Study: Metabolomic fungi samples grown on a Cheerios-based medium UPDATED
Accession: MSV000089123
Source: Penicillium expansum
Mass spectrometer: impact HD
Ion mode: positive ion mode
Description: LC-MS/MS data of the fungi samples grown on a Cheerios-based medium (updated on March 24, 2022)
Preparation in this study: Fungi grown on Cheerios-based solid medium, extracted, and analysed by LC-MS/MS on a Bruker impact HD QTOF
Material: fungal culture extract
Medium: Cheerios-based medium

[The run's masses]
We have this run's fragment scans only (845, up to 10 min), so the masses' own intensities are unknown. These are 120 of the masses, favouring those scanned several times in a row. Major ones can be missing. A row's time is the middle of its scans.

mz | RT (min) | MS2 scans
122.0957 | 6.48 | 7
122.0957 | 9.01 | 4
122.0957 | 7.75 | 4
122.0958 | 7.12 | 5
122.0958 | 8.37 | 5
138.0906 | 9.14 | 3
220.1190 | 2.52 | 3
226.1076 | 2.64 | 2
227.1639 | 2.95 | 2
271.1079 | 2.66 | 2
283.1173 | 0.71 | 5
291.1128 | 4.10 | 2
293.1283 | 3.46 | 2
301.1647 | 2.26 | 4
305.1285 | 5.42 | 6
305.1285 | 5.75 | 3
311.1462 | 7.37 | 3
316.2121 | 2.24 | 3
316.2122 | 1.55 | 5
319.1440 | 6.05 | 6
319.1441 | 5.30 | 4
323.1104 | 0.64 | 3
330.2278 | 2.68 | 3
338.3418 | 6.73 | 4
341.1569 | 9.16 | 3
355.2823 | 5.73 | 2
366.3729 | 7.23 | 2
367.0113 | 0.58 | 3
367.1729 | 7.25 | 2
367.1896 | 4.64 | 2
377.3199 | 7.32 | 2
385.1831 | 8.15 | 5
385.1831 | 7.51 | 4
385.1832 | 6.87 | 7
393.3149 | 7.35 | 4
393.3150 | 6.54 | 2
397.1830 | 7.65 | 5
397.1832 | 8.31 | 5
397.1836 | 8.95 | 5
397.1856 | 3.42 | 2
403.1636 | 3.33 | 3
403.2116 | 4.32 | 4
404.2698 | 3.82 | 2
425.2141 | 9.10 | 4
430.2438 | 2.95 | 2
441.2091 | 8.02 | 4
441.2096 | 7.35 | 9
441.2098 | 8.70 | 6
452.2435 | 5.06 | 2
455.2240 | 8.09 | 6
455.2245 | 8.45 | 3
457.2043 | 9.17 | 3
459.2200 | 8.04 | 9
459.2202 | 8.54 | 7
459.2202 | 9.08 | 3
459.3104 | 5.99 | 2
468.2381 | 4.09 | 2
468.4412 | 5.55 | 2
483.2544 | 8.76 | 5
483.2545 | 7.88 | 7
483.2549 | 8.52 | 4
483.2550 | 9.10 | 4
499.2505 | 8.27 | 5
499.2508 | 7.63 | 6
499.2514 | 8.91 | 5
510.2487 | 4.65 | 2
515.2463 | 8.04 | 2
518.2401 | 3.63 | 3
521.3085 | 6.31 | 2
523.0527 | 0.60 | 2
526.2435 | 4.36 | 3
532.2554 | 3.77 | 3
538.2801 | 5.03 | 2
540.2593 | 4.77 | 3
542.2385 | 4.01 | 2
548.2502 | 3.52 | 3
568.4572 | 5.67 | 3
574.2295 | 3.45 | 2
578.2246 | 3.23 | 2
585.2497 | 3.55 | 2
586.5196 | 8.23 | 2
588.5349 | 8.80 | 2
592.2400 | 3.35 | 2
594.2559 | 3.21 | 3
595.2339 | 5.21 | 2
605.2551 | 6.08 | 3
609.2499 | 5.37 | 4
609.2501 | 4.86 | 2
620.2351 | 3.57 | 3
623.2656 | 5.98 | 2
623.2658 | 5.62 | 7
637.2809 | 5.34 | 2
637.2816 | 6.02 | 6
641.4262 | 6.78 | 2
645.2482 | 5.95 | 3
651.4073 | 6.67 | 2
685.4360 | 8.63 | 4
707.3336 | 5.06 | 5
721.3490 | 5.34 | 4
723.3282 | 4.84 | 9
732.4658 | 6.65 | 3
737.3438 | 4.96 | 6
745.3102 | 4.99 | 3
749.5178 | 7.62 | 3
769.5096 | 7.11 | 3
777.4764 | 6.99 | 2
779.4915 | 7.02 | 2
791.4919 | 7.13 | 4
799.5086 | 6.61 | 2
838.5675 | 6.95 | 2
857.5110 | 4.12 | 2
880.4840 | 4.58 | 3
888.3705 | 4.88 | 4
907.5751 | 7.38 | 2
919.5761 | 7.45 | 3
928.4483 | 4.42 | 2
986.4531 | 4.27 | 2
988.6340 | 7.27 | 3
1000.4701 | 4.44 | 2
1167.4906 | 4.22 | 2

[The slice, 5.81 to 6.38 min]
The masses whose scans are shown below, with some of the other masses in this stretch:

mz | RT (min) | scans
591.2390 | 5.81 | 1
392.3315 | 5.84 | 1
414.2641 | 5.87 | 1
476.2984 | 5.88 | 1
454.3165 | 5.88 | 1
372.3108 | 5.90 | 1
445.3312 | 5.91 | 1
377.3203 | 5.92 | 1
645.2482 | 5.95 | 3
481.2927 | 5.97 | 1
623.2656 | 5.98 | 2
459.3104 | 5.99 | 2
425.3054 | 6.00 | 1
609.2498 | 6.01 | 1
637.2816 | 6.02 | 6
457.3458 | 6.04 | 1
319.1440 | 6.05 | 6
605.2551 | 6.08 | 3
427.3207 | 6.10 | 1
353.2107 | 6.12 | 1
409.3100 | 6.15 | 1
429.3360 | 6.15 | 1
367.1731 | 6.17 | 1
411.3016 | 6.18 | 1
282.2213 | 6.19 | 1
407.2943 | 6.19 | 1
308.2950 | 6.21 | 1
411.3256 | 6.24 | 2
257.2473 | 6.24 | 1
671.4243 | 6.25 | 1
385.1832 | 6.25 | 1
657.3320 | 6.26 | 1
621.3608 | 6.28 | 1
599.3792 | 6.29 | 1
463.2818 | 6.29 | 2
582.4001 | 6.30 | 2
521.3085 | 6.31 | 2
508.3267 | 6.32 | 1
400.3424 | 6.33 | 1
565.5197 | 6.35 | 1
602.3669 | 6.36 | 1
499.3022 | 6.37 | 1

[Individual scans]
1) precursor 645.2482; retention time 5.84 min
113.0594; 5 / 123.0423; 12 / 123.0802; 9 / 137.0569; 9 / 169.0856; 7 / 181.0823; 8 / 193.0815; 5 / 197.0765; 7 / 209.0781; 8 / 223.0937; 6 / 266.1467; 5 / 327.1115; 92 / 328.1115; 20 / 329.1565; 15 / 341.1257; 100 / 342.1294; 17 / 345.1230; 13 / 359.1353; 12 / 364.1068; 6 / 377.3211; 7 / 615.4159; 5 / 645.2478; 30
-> Small ions: 123.0802 C8H11O+, 113.0594 C6H9O2+. Formula: undetermined. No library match.

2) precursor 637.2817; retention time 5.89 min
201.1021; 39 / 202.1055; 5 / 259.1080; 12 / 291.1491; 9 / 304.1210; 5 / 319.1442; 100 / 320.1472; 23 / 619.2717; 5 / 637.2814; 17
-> Ion formula probably C40H37N4O4+.
Fragment ions: 637.2814: C40H37N4O4+ (precursor); 319.1442: C20H19N2O2+; 291.1491: C19H19N2O+; 259.1080: C14H15N2O3+; 201.1021: C12H13N2O+

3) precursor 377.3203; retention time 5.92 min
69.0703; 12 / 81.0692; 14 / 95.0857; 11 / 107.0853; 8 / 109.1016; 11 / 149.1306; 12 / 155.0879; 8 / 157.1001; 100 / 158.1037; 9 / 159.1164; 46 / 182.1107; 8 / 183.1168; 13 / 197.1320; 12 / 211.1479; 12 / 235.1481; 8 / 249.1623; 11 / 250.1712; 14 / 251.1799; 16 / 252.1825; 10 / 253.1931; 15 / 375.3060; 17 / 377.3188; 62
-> Ion formula C28H41+; adduct and structure open.
Fragment ions: 377.3188: C28H41+ (precursor); 253.1931: C19H25+; 250.1712: C19H22+•; 249.1623: C19H21+; 235.1481: C18H19+; 211.1479: C16H19+; 197.1320: C15H17+; 183.1168: C14H15+; 159.1164: C12H15+; 157.1001: C12H13+; 109.1016: C8H13+; 107.0853: C8H11+; 95.0857: C7H11+; 81.0692: C6H9+; 69.0703: C5H9+

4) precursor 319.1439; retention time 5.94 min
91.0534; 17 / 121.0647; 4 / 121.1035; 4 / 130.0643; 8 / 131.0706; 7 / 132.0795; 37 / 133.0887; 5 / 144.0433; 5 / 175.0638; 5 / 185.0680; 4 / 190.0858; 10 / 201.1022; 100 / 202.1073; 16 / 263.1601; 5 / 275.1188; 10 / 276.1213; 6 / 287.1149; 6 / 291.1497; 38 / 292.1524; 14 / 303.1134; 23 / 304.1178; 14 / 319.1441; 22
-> Likely formula C20H18N2O2 ([M+H]+, ion C20H19N2O2+).
Possible structures for C20H18N2O2 [M+H]+ (probability): 3,6-dibenzylidene-1,4-dimethylpiperazine-2,5-dione, Cn1c(=O)c(=Cc2ccccc2)n(C)c(=O)c1=Cc1ccccc1: 12%; 3,6-dibenzylidene-5-methoxy-1-methylpyrazin-2-one, COc1nc(=Cc2ccccc2)c(=O)n(C)c1=Cc1ccccc1 (in silico): 12%; other: 76%
Fragment ions: 319.1441: C20H19N2O2+ (precursor); 304.1178: C19H16N2O2+•; 201.1022: C12H13N2O+; 190.0858: C11H12NO2+; 144.0433: C9H6NO+; 132.0795: C9H10N+; 130.0643: C9H8N+; 121.0647: C8H9O+; 91.0534: C7H7+

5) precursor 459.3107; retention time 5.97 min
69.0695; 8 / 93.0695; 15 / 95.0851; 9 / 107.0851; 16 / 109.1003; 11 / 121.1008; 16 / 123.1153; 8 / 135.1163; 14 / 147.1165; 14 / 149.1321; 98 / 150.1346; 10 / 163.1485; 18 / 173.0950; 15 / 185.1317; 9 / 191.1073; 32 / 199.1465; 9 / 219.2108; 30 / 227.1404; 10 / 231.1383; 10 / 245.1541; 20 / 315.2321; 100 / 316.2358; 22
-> Likely formula C28H42O5 ([M+H]+, ion C28H43O5+).
Possible structures for C28H42O5 [M+H]+ (probability): Chaxine B, CC(C)C(C)C=CC(C)C1CCC2C(=CC(=O)OC3(C)CCC(O)CC3=O)C(=O)CCC21C: 19%; other: 81%
Fragment ions: 315.2321: C21H31O2+; 231.1383: C15H19O2+; 219.2108: C16H27+; 199.1465: C15H19+; 185.1317: C14H17+; 173.0950: C12H13O+; 149.1321: C11H17+; 147.1165: C11H15+; 135.1163: C10H15+; 121.1008: C9H13+; 109.1003: C8H13+; 107.0851: C8H11+; 95.0851: C7H11+; 93.0695: C7H9+; 69.0695: C5H9+

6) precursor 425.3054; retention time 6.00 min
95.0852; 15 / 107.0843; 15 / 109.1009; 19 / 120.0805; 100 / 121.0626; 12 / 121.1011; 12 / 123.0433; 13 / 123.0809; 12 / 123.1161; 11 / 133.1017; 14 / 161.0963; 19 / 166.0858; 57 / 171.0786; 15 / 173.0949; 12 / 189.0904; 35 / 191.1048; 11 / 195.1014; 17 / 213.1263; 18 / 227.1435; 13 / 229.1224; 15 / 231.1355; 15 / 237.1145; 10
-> Small ions: 123.1161 C9H15+, 121.1011 C9H13+, 120.0805 C8H10N+, 109.1009 C8H13+, 107.0843 C8H11+, 95.0852 C7H11+. Formula: undetermined. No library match.

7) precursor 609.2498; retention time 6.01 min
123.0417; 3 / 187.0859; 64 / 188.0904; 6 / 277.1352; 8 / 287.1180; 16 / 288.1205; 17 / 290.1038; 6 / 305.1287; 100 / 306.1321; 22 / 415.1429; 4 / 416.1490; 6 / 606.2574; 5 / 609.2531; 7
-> Ion formula probably C38H33N4O4+.
Fragment ions: 609.2531: C38H33N4O4+ (precursor); 305.1287: C19H17N2O2+; 287.1180: C19H15N2O+; 187.0859: C11H11N2O+

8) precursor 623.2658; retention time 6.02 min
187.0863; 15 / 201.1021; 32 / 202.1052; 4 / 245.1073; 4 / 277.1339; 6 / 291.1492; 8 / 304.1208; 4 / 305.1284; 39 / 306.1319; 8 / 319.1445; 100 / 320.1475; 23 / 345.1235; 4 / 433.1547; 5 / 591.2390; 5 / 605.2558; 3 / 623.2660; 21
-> Formula candidates: C26H43N2O15+ 0.39. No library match.

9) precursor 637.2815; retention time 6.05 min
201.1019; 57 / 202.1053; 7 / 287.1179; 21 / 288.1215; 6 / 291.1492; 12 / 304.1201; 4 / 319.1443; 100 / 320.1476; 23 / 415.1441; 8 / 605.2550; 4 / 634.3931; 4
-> Appears at about the same time as scan 4, and together they fit one molecule, C20H18N2O2, as [M+H]+ there and [2M+H]+ here. So this ion is probably C40H37N4O4+.
Fragment ions: 605.2550: C39H33N4O3+; 415.1441: C28H19N2O2+; 319.1443: C20H19N2O2+; 291.1492: C19H19N2O+; 287.1179: C19H15N2O+; 201.1019: C12H13N2O+

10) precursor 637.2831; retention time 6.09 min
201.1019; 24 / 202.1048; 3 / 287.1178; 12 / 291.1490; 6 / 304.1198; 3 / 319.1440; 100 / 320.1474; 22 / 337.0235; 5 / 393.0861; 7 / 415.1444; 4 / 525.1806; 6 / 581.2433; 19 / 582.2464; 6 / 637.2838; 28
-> Elutes with scan 4, and the two masses fit one molecule, C20H18N2O2, as [M+H]+ there and [2M+H]+ here. That would make the ion C40H37N4O4+.
Fragment ions: 637.2838: C40H37N4O4+ (precursor); 581.2433: C38H33N2O4+; 393.0861: C24H13N2O4+; 319.1440: C20H19N2O2+; 291.1490: C19H19N2O+; 287.1178: C19H15N2O+; 201.1019: C12H13N2O+

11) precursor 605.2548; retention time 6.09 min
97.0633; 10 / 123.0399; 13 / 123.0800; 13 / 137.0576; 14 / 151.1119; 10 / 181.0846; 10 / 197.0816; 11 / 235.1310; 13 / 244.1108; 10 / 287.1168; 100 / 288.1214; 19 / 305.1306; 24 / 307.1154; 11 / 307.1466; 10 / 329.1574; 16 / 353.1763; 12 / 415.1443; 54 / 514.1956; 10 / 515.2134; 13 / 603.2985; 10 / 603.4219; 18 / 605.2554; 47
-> Small ions: 151.1119 C10H15O+, 123.0800 C8H11O+. Formula: undetermined. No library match.

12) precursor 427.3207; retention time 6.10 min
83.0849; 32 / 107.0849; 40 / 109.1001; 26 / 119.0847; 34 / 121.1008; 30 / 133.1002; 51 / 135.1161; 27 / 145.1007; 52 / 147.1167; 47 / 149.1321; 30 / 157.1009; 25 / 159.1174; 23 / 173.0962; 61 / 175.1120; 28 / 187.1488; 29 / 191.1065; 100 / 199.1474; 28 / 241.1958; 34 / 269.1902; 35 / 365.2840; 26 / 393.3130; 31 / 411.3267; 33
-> Ion formula probably C28H43O3+.
Fragment ions: 365.2840: C26H37O+; 269.1902: C19H25O+; 199.1474: C15H19+; 191.1065: C12H15O2+; 175.1120: C12H15O+; 173.0962: C12H13O+; 157.1009: C12H13+; 149.1321: C11H17+; 147.1167: C11H15+; 145.1007: C11H13+; 135.1161: C10H15+; 133.1002: C10H13+; 121.1008: C9H13+; 119.0847: C9H11+; 109.1001: C8H13+; 107.0849: C8H11+; 83.0849: C6H11+

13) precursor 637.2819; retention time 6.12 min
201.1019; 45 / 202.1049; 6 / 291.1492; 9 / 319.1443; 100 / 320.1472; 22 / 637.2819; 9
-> Elutes with scan 4, and together they fit one molecule, C20H18N2O2, as [M+H]+ there and [2M+H]+ here. The ion is then C40H37N4O4+.
Fragment ions: 637.2819: C40H37N4O4+ (precursor); 319.1443: C20H19N2O2+; 291.1492: C19H19N2O+; 201.1019: C12H13N2O+

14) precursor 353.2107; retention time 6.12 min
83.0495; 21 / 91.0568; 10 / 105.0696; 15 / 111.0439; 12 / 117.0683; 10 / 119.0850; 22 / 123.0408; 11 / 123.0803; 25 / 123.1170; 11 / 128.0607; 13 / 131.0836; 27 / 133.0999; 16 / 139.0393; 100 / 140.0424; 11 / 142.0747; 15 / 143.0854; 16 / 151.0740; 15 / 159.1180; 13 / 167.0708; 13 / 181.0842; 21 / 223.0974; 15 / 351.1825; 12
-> Ion formula probably C23H29O3+.
Possible structures for C23H28O3 [M+H]+ (probability): Citreomontanin, CC=C(C)C=C(C)C=C(C)C=CC=CC=Cc1oc(=O)cc(OC)c1C: 6%; Citreoviripyrone A, COc1cc(=O)oc(C=CC=CC2C(C)C3(C)C=C(C)C=C(C)C23)c1C: 4%; other: 90%
Fragment ions: 151.0740: C9H11O2+; 143.0854: C11H11+; 139.0393: C7H7O3+; 133.0999: C10H13+; 128.0607: C10H8+•; 123.1170: C9H15+; 123.0803: C8H11O+; 119.0850: C9H11+; 111.0439: C6H7O2+; 105.0696: C8H9+; 83.0495: C5H7O+

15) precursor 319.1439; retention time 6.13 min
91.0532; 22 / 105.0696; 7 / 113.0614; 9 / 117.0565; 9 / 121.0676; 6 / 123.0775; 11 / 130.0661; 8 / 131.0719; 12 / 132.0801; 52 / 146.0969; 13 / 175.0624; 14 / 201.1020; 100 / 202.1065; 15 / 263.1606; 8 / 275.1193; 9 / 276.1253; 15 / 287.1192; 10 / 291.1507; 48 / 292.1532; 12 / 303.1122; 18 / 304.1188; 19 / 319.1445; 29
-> Likely formula C20H18N2O2 ([M+H]+, ion C20H19N2O2+).
Possible structures for C20H18N2O2 [M+H]+ (probability): 3,6-dibenzylidene-1,4-dimethylpiperazine-2,5-dione, Cn1c(=O)c(=Cc2ccccc2)n(C)c(=O)c1=Cc1ccccc1: 12%; 3,6-dibenzylidene-5-methoxy-1-methylpyrazin-2-one, COc1nc(=Cc2ccccc2)c(=O)n(C)c1=Cc1ccccc1 (in silico): 12%; other: 76%
Fragment ions: 319.1445: C20H19N2O2+ (precursor); 304.1188: C19H16N2O2+•; 303.1122: C19H15N2O2+; 276.1253: C18H16N2O+•; 201.1020: C12H13N2O+; 175.0624: C10H9NO2+•; 132.0801: C9H10N+; 131.0719: C9H9N+•; 105.0696: C8H9+; 91.0532: C7H7+

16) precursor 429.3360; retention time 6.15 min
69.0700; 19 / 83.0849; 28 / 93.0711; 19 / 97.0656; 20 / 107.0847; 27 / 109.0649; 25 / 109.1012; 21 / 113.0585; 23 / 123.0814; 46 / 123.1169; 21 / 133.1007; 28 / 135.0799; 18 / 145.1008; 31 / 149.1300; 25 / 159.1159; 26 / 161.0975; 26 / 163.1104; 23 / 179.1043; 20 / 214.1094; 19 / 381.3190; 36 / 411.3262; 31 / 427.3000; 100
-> Ion formula C28H45O3+; adduct and structure open.

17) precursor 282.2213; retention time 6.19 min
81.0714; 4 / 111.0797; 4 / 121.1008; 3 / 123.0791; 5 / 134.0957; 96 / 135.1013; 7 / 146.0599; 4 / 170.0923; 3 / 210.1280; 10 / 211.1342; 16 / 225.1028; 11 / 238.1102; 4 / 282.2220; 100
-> Ion formula C20H28N+; adduct and structure open. This scan alone may not settle the call.
Possible structures for C20H27N [M+H]+ (probability): N-phenyl-4-(2,4,4-trimethylpentan-2-yl)aniline, CC(C)(C)CC(C)(C)c1ccc(Nc2ccccc2)cc1: 24%; other: 76%
Fragment ions: 282.2220: C20H28N+ (precursor); 211.1342: C15H17N+•; 210.1280: C15H16N+; 134.0957: C9H12N+

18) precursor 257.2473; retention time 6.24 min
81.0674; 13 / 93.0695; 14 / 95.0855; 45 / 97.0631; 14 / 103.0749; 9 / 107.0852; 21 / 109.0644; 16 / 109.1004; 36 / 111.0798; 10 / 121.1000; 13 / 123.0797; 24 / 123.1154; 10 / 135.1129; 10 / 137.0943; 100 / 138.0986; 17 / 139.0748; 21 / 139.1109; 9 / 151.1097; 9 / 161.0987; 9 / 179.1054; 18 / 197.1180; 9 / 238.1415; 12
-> Likely formula C16H32O2 ([M+H]+, ion C16H33O2+).

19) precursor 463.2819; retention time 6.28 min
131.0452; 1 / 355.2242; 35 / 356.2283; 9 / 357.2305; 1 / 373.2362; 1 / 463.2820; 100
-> Likely formula C28H40O4 ([M+Na]+, ion C28H40NaO4+).
Possible structures for C28H40O4 [M+Na]+ (probability): Jiangxienone, CC(C)C(C)C=CC(C)C1CCC2C(=CC(=O)OC3(C)CCC=CC3=O)C(=O)CCC21C: 48%; other: 52%

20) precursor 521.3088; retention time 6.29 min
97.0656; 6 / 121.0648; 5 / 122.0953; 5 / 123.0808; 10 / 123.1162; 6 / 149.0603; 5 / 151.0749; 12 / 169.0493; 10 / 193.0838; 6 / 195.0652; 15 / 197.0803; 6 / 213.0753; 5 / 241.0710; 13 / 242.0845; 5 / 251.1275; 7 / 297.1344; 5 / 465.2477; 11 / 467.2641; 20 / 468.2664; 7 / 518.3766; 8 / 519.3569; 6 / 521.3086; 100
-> Likely formula C27H46O8 ([M+Na]+, ion C27H46NaO8+). This scan alone may not settle the call.
Fragment ions: 521.3086: C27H46NaO8+ (precursor); 251.1275: C14H19O4+; 241.0710: C11H13O6+; 213.0753: C10H13O5+; 197.0803: C10H13O4+; 195.0652: C10H11O4+; 169.0493: C8H9O4+; 151.0749: C9H11O2+; 123.1162: C9H15+; 123.0808: C8H11O+; 121.0648: C8H9O+

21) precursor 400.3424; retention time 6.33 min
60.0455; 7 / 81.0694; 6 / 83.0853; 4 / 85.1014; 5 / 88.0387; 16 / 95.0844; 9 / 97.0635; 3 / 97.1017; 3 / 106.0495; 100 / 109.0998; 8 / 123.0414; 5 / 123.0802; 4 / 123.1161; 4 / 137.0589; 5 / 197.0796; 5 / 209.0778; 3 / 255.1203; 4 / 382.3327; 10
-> C23H45NO4, [M+H]+: C(CCCCCCC)CCCCCCCCCCCC(=O)NC(CO)C(=O)O or an isomer (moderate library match). Branching and double-bond position are not determined by this spectrum.
Fragment ions: 123.1161: C9H15+; 109.0998: C8H13+; 106.0495: C3H8NO3+; 97.1017: C7H13+; 95.0844: C7H11+; 88.0387: C3H6NO2+; 85.1014: C6H13+; 83.0853: C6H11+; 81.0694: C6H9+

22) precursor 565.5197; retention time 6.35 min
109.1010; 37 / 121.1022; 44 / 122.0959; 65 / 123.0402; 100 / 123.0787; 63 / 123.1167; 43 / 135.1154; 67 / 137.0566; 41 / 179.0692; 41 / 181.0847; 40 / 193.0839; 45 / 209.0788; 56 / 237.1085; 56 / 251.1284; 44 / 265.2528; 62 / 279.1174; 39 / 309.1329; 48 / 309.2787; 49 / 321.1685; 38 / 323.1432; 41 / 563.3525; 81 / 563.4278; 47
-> Ion formula C36H69O4+; adduct and structure open. This scan alone may not settle the call. Much of the strong signal is not assigned to this ion.

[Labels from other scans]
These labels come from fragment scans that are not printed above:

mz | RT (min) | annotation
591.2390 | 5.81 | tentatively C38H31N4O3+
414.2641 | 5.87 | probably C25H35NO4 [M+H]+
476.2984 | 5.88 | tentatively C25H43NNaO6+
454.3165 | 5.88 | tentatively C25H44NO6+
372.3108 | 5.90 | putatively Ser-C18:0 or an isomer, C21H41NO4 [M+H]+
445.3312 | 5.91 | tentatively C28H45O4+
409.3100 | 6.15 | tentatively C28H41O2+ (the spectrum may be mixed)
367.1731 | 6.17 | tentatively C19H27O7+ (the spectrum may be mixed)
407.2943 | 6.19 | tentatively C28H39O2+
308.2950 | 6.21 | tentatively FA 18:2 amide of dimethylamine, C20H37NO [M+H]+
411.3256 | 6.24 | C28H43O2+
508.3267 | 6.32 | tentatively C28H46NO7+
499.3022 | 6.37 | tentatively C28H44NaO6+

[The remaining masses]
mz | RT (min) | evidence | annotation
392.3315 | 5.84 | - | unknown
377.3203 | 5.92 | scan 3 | C28H41+
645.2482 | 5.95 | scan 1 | unknown
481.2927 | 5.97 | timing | probably [M+Na]+ of the molecule that gives 459.3104 (C28H42O5)
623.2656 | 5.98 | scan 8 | unknown
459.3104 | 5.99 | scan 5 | probably C28H42O5 [M+H]+
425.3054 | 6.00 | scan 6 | unknown
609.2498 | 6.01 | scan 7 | tentatively C38H33N4O4+
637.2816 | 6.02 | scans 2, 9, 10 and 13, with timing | probably [2M+H]+ of the molecule that gives 319.1440 (C20H18N2O2)
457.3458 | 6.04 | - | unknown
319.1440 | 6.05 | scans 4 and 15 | probably C20H18N2O2 [M+H]+
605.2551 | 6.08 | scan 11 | unknown
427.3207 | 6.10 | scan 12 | tentatively C28H43O3+
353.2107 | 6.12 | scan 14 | tentatively C23H29O3+
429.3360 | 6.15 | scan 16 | probably C28H45O3+
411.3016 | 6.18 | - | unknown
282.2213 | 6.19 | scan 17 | probably C20H28N+
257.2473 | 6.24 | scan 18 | probably C16H32O2 [M+H]+
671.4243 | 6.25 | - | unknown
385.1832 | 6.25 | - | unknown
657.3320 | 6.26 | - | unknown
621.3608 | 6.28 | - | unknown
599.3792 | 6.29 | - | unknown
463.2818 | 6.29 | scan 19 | probably C28H40O4 [M+Na]+
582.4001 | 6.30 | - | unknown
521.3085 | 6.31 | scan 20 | probably C27H46O8 [M+Na]+
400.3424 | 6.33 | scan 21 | tentatively CCCCCCCCCCCCCCCCCCCC(=O)NC(CO)C(=O)O or an isomer, C23H45NO4 [M+H]+
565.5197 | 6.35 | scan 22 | probably C36H69O4+ (the spectrum may be mixed)
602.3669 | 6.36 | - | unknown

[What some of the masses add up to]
- At 5.99 min, 2 masses probably come from one molecule, C28H42O5: 459.3104 [M+H]+ and 481.2927 [M+Na]+.
- At 6.05 min, 2 masses probably come from one molecule, C20H18N2O2: 319.1440 [M+H]+ and 637.2816 [2M+H]+.